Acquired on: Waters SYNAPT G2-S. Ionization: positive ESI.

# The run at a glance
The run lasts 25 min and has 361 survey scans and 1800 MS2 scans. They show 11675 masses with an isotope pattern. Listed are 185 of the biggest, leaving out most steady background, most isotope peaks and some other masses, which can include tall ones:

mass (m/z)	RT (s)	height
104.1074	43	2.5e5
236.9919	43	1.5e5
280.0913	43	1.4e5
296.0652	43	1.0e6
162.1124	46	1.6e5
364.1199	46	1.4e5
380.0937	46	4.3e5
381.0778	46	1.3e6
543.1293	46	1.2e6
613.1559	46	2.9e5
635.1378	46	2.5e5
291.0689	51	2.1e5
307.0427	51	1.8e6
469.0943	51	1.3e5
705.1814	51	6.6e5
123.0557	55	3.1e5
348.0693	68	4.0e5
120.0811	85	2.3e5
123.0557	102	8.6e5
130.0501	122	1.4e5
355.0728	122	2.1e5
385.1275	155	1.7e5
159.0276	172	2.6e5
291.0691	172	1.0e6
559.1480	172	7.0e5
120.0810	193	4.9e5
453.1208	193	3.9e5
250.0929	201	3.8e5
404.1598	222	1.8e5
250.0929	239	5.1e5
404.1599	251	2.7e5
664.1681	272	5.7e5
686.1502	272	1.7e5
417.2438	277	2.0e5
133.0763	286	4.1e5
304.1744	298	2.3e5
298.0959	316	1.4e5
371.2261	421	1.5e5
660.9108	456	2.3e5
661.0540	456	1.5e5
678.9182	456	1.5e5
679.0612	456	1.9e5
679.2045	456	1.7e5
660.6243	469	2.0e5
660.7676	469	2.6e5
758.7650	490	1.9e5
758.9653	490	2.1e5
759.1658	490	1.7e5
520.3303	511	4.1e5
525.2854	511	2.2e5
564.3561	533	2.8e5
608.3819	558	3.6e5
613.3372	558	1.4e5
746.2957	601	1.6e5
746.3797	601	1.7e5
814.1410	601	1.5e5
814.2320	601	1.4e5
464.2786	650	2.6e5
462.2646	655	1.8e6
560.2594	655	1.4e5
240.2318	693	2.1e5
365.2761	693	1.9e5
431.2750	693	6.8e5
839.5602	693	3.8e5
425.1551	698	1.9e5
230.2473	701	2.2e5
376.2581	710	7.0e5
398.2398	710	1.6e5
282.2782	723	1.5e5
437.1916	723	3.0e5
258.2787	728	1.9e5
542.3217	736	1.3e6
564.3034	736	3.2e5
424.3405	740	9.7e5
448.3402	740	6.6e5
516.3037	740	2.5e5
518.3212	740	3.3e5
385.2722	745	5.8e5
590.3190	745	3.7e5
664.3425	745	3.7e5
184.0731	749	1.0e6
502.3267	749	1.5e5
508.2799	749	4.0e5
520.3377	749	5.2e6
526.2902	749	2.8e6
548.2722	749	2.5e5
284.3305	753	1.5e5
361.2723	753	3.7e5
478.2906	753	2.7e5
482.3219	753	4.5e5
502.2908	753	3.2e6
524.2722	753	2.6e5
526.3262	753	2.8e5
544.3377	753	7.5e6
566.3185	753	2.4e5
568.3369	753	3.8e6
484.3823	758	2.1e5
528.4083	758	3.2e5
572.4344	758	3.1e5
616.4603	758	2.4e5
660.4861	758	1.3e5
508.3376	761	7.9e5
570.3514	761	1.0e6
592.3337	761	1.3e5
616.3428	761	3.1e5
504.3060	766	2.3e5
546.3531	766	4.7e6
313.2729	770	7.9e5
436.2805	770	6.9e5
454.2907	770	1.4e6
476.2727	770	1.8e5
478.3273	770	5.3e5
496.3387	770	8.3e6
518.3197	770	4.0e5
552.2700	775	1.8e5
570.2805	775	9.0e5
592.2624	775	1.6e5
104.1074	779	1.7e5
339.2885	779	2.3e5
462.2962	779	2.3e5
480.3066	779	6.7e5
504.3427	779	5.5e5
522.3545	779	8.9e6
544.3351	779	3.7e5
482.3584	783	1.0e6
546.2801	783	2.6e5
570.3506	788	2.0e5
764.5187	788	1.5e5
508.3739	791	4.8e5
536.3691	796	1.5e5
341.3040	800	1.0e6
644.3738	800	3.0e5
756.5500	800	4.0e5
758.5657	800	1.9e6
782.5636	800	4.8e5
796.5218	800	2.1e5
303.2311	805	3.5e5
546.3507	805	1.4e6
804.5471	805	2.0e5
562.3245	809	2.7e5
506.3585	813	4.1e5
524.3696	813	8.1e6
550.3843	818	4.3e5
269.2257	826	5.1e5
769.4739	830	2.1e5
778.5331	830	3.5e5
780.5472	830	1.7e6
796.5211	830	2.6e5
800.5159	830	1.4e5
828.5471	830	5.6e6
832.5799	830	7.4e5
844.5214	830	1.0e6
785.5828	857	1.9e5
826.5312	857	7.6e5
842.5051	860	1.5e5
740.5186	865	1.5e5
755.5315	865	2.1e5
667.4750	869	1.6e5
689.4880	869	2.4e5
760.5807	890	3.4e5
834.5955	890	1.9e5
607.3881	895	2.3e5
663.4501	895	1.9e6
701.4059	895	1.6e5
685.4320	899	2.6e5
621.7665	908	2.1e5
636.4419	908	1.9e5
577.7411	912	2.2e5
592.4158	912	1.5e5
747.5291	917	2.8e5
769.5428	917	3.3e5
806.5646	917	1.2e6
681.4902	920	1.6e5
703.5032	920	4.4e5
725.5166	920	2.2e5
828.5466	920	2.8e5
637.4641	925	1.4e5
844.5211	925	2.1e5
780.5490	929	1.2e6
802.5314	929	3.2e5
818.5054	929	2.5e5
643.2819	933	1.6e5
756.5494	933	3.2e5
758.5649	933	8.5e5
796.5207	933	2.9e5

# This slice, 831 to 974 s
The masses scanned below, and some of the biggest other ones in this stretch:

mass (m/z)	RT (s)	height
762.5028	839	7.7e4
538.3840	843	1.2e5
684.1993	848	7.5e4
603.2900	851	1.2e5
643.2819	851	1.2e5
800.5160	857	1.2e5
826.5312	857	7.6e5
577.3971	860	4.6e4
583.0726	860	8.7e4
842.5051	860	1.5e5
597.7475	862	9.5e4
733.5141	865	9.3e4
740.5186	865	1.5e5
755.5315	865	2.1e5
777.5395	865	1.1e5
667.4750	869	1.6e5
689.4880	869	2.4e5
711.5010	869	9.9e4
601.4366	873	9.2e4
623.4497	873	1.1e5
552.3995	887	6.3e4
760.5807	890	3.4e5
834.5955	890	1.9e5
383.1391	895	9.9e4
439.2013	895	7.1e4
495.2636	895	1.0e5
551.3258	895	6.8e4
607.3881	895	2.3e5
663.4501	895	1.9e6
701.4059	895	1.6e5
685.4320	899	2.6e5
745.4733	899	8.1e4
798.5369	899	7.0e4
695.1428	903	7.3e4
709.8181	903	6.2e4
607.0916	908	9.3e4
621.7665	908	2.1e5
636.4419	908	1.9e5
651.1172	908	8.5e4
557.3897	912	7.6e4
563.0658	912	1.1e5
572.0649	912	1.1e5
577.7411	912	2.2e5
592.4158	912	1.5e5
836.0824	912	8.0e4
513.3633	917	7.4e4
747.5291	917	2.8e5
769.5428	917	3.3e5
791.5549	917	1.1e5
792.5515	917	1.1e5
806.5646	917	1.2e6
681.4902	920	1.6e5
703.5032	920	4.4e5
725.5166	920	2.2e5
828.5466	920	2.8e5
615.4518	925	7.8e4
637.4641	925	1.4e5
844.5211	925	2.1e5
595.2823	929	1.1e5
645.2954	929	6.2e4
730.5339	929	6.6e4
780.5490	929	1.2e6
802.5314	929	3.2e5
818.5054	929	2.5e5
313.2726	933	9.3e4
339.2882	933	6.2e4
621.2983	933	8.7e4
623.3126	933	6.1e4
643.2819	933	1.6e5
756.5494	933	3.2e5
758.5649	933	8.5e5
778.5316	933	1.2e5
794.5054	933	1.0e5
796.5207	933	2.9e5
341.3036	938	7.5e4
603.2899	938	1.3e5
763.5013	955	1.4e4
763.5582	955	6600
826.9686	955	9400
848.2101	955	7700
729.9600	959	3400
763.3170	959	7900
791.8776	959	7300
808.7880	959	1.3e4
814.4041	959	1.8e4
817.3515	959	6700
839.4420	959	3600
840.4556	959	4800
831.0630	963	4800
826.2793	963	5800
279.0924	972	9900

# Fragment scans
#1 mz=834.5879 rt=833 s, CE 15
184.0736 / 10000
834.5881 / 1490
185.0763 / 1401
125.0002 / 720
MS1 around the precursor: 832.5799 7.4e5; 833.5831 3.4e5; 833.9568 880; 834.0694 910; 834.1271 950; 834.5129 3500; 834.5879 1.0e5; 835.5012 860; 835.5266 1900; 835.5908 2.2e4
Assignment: Lipid PC 40:7 (C48H82NO8P, [M+H]+); chains and positions are not fixed. The selected precursor is its M+2 isotope peak.

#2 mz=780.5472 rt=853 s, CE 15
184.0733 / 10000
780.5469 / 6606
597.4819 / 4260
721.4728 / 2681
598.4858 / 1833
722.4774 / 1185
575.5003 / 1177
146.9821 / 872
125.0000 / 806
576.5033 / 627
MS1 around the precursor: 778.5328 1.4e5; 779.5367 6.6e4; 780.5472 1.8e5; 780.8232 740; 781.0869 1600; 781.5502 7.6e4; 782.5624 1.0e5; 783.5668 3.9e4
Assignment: No formula scored well. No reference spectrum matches. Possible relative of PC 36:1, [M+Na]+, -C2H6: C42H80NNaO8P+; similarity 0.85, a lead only.

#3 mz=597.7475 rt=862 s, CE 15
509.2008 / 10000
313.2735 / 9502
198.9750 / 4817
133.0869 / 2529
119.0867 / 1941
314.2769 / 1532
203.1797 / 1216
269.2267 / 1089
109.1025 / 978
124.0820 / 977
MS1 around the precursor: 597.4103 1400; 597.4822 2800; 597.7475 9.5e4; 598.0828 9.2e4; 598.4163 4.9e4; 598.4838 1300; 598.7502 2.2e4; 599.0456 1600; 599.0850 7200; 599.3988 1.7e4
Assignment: Fragments with one fitting formula: 133.0869 C6H13O3+. No formula scored well. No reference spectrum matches. The spectrum may be mixed.

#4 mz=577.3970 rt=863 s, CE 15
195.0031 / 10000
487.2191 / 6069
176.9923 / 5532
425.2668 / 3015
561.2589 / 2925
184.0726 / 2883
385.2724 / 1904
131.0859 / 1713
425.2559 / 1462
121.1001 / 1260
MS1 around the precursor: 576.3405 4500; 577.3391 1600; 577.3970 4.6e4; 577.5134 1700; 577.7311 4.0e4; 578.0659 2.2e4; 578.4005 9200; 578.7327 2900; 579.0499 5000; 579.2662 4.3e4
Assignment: Fragments with one fitting formula: 131.0859 C10H11+. No formula scored well. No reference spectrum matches. The spectrum may be mixed.

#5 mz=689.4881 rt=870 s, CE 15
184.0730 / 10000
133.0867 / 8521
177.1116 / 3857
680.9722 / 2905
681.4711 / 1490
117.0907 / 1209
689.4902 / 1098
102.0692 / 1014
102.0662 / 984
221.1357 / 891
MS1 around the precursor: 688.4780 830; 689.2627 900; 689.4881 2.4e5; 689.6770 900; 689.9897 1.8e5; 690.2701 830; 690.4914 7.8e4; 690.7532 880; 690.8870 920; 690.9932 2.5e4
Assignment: Fragments with one fitting formula: 133.0867 C6H13O3+, 102.0662 C3H8N3O+. No formula scored well. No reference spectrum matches.

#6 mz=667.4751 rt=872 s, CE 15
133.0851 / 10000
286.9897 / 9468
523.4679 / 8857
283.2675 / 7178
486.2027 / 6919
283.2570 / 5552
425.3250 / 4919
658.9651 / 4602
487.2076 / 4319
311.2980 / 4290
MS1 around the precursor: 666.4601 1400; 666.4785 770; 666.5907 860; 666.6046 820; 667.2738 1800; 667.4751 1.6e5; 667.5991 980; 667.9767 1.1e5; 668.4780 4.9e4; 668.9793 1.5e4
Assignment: No formula scored well. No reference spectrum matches.

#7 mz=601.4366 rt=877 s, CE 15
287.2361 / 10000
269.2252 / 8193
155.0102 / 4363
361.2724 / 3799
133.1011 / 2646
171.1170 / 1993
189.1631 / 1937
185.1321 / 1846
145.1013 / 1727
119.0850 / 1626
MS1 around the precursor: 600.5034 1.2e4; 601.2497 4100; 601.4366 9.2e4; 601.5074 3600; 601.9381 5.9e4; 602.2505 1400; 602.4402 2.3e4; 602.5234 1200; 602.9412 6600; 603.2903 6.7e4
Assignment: Fragments with one fitting formula: 171.1170 C13H15+, 145.1013 C11H13+, 133.1011 C10H13+, 119.0850 C9H11+. No formula scored well. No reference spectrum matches.

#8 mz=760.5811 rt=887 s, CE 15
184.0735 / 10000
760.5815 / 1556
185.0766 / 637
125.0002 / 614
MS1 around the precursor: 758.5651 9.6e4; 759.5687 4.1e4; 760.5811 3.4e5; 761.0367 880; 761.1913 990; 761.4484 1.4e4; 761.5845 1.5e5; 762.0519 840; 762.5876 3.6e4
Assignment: Likely formula C42H82NO8P ([M+H]+, ion C42H83NO8P+). Likely class: Glycerophospholipids.
Peaks:
  m/z 125.0002 C2H6O4P+
  m/z 184.0735 C5H15NO4P+
  m/z 760.5815 C42H83NO8P+ precursor

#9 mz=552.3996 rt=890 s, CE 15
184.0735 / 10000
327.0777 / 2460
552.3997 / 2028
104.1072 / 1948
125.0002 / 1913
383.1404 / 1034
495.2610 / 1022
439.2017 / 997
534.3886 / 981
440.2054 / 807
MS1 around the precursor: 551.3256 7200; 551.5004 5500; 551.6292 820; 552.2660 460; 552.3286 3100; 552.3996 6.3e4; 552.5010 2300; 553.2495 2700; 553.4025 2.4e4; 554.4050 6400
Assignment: lysophosphatidylcholine; LPC 20:0; C28H58NO7P; [M+H]+.
Peaks:
  m/z 104.1072 C5H14NO+
  m/z 125.0002 C2H6O4P+
  m/z 184.0735 C5H15NO4P+
  m/z 552.3997 C28H59NO7P+ precursor

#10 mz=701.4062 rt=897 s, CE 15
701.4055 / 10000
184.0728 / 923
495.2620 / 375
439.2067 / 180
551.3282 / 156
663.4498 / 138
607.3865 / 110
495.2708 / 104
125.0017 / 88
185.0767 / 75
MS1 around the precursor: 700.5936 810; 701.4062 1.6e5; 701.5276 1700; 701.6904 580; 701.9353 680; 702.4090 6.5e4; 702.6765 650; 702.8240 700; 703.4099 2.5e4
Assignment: Tentative formulas, best first: C41H54FN4O5+, score 0.33. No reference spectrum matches.

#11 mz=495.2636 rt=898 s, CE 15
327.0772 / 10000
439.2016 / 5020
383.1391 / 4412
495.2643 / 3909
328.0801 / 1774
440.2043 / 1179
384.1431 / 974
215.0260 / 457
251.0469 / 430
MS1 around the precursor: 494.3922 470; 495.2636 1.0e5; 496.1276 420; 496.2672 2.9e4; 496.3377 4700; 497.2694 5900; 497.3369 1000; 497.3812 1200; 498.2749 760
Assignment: Neutral formula C30H39O4P ([M+H]+); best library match Tris(tert-butylphenyl) phosphate, SMILES CC(C)(C)c1ccccc1OP(=O)(Oc1ccccc1C(C)(C)C)Oc1ccccc1C(C)(C)C.
Peaks:
  m/z 327.0772 C18H16O4P+ (C12H24 lost)
  m/z 495.2643 C30H40O4P+ precursor

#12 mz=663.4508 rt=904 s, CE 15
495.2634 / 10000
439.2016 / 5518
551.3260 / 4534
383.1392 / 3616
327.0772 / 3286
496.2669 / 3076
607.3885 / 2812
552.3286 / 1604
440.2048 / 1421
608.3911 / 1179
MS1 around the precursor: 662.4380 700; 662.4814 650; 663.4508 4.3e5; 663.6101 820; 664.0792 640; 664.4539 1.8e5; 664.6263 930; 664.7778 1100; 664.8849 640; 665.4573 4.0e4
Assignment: Ion formula C42H64O4P+; adduct and structure open. This scan alone may not settle the call.

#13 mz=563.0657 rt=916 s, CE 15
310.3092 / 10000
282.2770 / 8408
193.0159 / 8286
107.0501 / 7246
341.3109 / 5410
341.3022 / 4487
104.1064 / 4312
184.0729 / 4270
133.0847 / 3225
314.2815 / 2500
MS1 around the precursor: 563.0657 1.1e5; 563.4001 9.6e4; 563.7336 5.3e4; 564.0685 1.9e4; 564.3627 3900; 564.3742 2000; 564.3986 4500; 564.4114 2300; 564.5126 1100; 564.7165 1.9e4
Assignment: Fragments with one fitting formula: 107.0501 C7H7O+, 104.1064 C5H14NO+. No formula scored well. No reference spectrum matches. The spectrum may be mixed.

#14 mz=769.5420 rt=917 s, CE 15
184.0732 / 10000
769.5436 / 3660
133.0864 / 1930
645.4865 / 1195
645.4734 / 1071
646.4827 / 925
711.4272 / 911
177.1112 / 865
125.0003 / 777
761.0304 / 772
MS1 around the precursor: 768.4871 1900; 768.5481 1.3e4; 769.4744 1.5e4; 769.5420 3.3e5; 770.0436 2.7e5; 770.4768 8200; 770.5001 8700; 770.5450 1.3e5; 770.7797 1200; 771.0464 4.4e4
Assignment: Likely multiply charged ion. Another ion of the same compound would help confirm this.

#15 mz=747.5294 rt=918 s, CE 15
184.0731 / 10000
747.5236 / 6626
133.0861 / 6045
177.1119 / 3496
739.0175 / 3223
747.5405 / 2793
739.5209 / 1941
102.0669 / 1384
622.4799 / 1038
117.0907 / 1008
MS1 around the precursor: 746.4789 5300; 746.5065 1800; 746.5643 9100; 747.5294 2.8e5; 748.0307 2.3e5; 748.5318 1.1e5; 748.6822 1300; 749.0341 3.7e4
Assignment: Likely multiply charged ion. Another ion of the same compound would help confirm this.

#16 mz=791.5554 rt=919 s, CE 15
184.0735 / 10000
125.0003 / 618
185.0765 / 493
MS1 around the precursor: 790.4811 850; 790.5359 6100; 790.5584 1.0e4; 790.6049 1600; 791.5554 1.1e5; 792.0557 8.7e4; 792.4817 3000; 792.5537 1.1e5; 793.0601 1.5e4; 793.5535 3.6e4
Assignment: Likely multiply charged ion. Another ion of the same compound would help confirm this.

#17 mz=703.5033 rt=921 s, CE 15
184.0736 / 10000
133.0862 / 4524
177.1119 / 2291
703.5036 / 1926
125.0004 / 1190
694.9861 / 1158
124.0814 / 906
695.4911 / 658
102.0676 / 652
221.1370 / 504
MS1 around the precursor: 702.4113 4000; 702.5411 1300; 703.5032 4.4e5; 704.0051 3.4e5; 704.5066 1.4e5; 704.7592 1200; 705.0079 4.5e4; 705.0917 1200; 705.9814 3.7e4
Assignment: Likely multiply charged ion. Another ion of the same compound would help confirm this.

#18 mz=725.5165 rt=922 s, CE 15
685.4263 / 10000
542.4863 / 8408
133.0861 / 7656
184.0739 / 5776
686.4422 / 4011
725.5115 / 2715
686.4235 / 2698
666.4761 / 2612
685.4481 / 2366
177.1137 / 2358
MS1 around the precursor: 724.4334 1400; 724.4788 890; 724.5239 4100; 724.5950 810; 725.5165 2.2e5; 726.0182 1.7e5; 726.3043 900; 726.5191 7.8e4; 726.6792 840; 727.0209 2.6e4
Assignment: Likely multiply charged ion. Another ion of the same compound would help confirm this.

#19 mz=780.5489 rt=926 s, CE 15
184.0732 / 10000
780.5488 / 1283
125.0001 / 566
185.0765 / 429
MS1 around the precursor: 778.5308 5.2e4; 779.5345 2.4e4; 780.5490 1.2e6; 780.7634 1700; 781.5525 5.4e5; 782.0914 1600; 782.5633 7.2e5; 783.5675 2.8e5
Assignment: Ion formula C42H80NNaO8P+; adduct and structure open. Likely class: Glycerophospholipids. Another ion of the same compound would help confirm this.

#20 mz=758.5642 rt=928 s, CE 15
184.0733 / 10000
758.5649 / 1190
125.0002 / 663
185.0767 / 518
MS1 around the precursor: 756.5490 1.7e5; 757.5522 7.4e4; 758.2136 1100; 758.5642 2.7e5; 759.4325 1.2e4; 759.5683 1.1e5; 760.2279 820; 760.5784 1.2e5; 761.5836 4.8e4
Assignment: Elutes with scan 19, and the two masses fit one molecule, C42H80NO8P, as [M+Na]+ there and [M+H]+ here. Lipid PC 34:2 (C42H80NO8P, [M+H]+); chains and positions are not fixed.
Peaks:
  m/z 125.0002 C2H6O4P+
  m/z 184.0733 C5H15NO4P+
  m/z 758.5649 C42H81NO8P+ precursor

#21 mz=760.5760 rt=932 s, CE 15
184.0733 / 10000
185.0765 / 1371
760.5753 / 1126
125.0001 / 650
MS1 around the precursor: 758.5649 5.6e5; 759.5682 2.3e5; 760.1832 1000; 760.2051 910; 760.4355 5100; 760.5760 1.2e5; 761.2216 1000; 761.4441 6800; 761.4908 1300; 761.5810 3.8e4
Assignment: Probably PC 34:2, C42H80NO8P, as [M+H]+. The selected precursor is its M+2 isotope peak.

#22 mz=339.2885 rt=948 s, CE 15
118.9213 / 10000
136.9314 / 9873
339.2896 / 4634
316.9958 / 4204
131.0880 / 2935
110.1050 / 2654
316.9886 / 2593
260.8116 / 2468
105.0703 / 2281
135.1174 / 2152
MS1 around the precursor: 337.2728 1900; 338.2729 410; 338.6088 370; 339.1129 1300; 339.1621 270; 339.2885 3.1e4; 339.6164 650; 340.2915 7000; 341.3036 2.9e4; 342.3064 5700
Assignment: Ion formula probably C21H39O3+. Some main peaks are unassigned, so the spectrum may be mixed.

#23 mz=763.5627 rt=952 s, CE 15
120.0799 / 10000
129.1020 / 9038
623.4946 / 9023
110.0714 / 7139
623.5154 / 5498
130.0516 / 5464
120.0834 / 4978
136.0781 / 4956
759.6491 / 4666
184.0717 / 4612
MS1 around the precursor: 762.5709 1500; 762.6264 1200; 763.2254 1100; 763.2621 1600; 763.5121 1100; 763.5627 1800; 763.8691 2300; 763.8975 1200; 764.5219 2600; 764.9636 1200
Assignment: Fragments with one fitting formula: 110.0714 C5H8N3+. No formula scored well. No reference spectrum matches. The spectrum may be mixed.

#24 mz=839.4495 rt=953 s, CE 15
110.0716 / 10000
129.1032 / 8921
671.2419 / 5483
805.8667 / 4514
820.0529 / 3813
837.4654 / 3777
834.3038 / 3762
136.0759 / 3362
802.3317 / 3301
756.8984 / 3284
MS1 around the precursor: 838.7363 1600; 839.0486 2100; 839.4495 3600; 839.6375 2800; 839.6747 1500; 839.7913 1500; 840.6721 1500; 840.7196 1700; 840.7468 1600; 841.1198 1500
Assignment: Fragments with one fitting formula: 136.0759 C8H10NO+, 129.1032 C6H13N2O+. No formula scored well. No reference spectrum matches. The spectrum may be mixed.

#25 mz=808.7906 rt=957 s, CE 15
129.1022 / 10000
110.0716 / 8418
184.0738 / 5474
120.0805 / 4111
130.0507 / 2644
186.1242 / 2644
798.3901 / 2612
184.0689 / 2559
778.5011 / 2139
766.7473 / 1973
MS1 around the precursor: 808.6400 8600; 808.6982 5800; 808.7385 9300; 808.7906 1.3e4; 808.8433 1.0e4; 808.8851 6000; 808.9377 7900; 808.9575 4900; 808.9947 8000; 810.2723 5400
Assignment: Fragments with one fitting formula: 130.0507 C5H8NO3+, 120.0805 C8H10N+. No formula scored well. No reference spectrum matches. The spectrum may be mixed.

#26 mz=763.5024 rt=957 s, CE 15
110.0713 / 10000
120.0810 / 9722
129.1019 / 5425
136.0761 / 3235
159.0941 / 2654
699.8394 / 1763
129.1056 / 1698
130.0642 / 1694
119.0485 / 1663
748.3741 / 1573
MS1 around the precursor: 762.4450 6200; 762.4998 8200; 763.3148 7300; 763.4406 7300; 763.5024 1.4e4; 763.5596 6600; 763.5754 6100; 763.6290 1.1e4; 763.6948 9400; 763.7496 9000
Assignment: Fragments with one fitting formula: 136.0761 C8H10NO+, 120.0810 C8H10N+, 110.0713 C5H8N3+. No formula scored well. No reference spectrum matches. The spectrum may be mixed.

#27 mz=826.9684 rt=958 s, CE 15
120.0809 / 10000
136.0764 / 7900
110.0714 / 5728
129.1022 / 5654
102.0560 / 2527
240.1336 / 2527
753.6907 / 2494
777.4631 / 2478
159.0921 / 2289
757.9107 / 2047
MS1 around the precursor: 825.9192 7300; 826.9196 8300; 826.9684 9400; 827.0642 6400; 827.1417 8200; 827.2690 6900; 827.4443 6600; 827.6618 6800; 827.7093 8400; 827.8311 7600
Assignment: Fragments with one fitting formula: 159.0921 C10H11N2+, 136.0764 C8H10NO+, 120.0809 C8H10N+, 110.0714 C5H8N3+. No formula scored well. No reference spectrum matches. The spectrum may be mixed.

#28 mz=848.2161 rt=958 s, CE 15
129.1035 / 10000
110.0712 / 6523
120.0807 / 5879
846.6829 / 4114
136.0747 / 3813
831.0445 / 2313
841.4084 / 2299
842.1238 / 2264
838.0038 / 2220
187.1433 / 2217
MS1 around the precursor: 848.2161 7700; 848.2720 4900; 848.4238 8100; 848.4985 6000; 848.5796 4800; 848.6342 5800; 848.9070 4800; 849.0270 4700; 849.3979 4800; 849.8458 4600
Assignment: Fragments with one fitting formula: 120.0807 C8H10N+, 110.0712 C5H8N3+. No formula scored well. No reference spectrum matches. The spectrum may be mixed.

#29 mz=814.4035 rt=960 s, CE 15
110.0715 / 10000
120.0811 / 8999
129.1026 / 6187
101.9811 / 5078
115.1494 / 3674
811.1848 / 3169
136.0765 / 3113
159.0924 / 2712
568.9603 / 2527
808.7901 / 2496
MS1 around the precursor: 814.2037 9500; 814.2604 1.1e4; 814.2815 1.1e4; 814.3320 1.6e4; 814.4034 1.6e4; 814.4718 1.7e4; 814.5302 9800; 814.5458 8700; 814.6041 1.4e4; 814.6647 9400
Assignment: Fragments with one fitting formula: 159.0924 C10H11N2+, 136.0765 C8H10NO+, 129.1026 C6H13N2O+, 120.0811 C8H10N+, 110.0715 C5H8N3+. No formula scored well. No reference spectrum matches. The spectrum may be mixed.

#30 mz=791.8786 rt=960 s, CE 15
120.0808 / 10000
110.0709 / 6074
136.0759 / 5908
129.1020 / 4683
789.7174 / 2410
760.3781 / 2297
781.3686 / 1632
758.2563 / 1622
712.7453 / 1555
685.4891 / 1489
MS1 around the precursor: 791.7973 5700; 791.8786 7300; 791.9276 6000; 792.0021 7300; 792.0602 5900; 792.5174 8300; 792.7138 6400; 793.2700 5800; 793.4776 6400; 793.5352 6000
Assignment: Fragments with one fitting formula: 136.0759 C8H10NO+, 120.0808 C8H10N+, 110.0709 C5H8N3+. No formula scored well. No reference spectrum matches. The spectrum may be mixed.

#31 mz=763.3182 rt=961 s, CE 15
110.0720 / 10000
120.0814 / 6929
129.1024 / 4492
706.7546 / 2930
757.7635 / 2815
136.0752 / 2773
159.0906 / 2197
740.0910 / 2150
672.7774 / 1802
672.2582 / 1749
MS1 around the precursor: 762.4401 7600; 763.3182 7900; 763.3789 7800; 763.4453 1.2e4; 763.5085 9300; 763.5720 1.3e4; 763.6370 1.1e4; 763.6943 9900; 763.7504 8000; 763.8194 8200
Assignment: Ion formula probably C40H43N8O8+. The spectrum may be mixed.
Peaks:
  m/z 110.0720 C5H8N3+
  m/z 120.0814 C8H10N+
  m/z 129.1024 C6H13N2O+
  m/z 136.0752 C8H10NO+
  m/z 672.2582 C37H34N7O6+ (C3H9NO2 lost)

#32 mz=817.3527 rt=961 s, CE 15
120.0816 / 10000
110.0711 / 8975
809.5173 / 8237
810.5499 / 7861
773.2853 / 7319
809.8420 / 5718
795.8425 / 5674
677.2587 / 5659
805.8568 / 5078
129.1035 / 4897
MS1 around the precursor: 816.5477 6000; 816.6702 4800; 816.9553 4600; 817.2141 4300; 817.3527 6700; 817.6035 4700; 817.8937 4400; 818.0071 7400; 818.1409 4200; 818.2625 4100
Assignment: Fragments with one fitting formula: 120.0816 C8H10N+, 110.0711 C5H8N3+. No formula scored well. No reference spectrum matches. The spectrum may be mixed.

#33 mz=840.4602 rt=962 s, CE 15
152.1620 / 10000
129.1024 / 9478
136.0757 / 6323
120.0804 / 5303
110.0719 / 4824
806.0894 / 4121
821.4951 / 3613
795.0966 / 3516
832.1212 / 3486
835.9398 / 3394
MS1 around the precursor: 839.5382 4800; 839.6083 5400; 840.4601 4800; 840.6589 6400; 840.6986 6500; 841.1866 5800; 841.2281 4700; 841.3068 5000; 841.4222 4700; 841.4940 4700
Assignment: Fragments with one fitting formula: 129.1024 C6H13N2O+, 120.0804 C8H10N+. No formula scored well. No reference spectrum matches. The spectrum may be mixed.

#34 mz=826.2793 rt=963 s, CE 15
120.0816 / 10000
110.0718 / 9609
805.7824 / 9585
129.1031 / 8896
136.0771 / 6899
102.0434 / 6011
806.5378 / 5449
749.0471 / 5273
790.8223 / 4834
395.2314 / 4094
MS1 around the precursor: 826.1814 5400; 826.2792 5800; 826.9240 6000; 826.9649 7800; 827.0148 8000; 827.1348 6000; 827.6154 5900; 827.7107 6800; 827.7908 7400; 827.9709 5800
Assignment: Fragments with one fitting formula: 129.1031 C6H13N2O+, 120.0816 C8H10N+. No formula scored well. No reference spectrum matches. The spectrum may be mixed.

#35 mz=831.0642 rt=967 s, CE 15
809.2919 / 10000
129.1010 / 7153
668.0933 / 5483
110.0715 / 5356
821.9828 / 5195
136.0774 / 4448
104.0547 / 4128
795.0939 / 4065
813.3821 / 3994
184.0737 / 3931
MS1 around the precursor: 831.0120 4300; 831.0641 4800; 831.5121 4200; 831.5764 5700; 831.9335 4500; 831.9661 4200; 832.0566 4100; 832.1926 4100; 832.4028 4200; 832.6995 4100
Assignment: Precursor loses HCl to 795.0939. Fragments with one fitting formula: 110.0715 C5H8N3+. No formula scored well. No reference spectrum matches. The spectrum may be mixed.

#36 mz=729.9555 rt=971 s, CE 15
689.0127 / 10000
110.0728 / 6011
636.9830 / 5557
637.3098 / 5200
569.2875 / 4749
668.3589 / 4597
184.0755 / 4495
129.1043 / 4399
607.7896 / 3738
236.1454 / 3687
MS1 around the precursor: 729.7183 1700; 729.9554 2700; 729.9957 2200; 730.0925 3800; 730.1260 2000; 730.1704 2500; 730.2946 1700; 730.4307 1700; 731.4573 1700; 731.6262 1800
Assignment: No formula scored well. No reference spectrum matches. The spectrum may be mixed.

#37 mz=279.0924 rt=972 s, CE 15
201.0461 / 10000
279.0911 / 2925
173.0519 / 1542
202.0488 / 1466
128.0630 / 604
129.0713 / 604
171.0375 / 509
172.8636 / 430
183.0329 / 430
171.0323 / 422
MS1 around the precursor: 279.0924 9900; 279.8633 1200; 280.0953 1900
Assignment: Tentatively Triphenylphosphine oxide, O=P(c1ccccc1)(c1ccccc1)c1ccccc1 (C18H15OP, [M+H]+). Likely class: Benzene and substituted derivatives. This scan alone may not settle the call.
Peaks:
  m/z 201.0461 C12H10OP+ (C6H6 lost)
  m/z 279.0911 C18H16OP+ precursor
Ranked candidates for C18H15OP [M+H]+:
  0.57 Triphenylphosphine oxide, O=P(c1ccccc1)(c1ccccc1)c1ccccc1
  0.43 not listed

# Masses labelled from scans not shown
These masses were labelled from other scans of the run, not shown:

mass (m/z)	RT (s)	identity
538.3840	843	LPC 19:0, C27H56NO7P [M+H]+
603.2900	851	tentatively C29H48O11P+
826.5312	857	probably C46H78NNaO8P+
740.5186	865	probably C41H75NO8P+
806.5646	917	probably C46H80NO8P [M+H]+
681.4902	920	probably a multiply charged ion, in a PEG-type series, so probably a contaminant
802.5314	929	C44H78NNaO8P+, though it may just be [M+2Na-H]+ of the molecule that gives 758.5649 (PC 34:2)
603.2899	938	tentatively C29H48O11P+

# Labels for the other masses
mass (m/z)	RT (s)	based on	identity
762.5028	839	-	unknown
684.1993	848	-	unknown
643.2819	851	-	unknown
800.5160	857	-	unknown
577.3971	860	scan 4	unknown
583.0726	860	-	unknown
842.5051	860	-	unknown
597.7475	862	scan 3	unknown
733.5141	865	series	probably a PEG-type polymer or detergent, one of a series with steps of C2H4O
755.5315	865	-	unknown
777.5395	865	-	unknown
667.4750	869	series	probably a PEG-type polymer or detergent, one of a series with steps of C2H4O
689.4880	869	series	probably a PEG-type polymer or detergent, one of a series with steps of C2H4O
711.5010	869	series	probably a PEG-type polymer or detergent, one of a series with steps of C2H4O
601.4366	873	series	probably a PEG-type polymer or detergent, one of a series with steps of C2H4O
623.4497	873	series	probably a PEG-type polymer or detergent, one of a series with steps of C2H4O
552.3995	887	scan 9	LPC 20:0, C28H58NO7P [M+H]+
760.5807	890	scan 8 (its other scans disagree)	probably C42H82NO8P [M+H]+
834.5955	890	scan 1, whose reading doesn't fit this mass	unknown
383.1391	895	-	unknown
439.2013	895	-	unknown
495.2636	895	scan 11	putatively Tris(tert-butylphenyl) phosphate, C30H39O4P [M+H]+, usually a lab contaminant
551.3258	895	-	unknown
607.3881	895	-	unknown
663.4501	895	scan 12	probably C42H64O4P+, which with 685.4320 and 701.4059 fits [M+H]+ of C42H63O4P
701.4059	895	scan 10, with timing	probably [M+K]+ of the molecule that gives 663.4501 (C42H63O4P)
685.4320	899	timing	probably [M+Na]+ of the molecule that gives 663.4501 (C42H63O4P)
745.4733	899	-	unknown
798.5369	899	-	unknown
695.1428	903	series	probably a PEG-type polymer or detergent, one of a series with steps of C2H4O
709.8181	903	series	probably a PEG-type polymer or detergent, one of a series with steps of C2H4O
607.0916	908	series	probably a PEG-type polymer or detergent, one of a series with steps of C2H4O
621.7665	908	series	probably a PEG-type polymer or detergent, one of a series with steps of C2H4O
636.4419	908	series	probably a PEG-type polymer or detergent, one of a series with steps of C2H4O
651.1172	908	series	probably a PEG-type polymer or detergent, one of a series with steps of C2H4O
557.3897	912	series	probably a PEG-type polymer or detergent, one of a series with steps of C2H4O
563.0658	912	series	probably a PEG-type polymer or detergent, one of a series with steps of C2H4O
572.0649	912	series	probably a PEG-type polymer or detergent, one of a series with steps of C2H4O
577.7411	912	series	probably a PEG-type polymer or detergent, one of a series with steps of C2H4O
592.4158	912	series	probably a PEG-type polymer or detergent, one of a series with steps of C2H4O
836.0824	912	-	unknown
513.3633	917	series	probably a PEG-type polymer or detergent, one of a series with steps of C2H4O
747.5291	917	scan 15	probably a multiply charged ion, in a PEG-type series, so probably a contaminant
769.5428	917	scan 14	probably a multiply charged ion, in a PEG-type series, so probably a contaminant
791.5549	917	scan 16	probably a multiply charged ion, in a PEG-type series, so probably a contaminant
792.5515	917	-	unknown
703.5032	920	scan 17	probably a multiply charged ion, in a PEG-type series, so probably a contaminant
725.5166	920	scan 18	probably a multiply charged ion, in a PEG-type series, so probably a contaminant
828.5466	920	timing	probably [M+Na]+ of the molecule that gives 806.5646 (C46H80NO8P)
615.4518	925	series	probably a PEG-type polymer or detergent, one of a series with steps of C2H4O
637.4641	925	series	probably a PEG-type polymer or detergent, one of a series with steps of C2H4O
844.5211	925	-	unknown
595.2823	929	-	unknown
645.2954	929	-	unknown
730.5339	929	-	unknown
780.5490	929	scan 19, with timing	probably [M+Na]+ of the molecule that gives 758.5649 (PC 34:2)
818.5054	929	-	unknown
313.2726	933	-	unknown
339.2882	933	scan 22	tentatively C21H39O3+ (the spectrum may be mixed)
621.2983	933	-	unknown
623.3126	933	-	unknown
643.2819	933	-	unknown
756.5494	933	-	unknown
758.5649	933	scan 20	PC 34:2, C42H80NO8P [M+H]+
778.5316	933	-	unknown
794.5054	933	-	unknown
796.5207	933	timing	probably [M+K]+ of the molecule that gives 758.5649 (PC 34:2)
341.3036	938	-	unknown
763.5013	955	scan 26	unknown
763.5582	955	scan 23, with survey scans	probably an isotope peak of 763.2233
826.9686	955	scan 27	unknown
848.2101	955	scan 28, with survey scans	probably an isotope peak of 847.8734
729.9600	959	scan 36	unknown
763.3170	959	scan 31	tentatively C40H43N8O8+ (the spectrum may be mixed)
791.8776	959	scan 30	unknown
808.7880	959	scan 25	unknown
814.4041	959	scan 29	unknown
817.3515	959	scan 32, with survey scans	probably an isotope peak of 817.0300
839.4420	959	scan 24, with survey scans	probably an isotope peak of 838.9361
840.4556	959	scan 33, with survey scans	probably an isotope peak of 839.4584
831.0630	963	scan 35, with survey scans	probably an isotope peak of 830.7348
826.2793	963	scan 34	unknown
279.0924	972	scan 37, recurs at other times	tentatively Triphenylphosphine oxide, C18H15OP [M+H]+, usually a lab contaminant (perhaps background, or a peak's tail)

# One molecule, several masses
- At 895 s, 3 masses probably come from one molecule, C42H63O4P: 663.4501 [M+H]+, 685.4320 [M+Na]+ and 701.4059 [M+K]+.
- At 917 s, 2 masses probably come from one molecule, C46H80NO8P: 806.5646 [M+H]+ and 828.5466 [M+Na]+.
- At 933 s, 3 masses probably come from one molecule, PC 34:2 (C42H80NO8P): 758.5649 [M+H]+, 780.5490 [M+Na]+ and 796.5207 [M+K]+.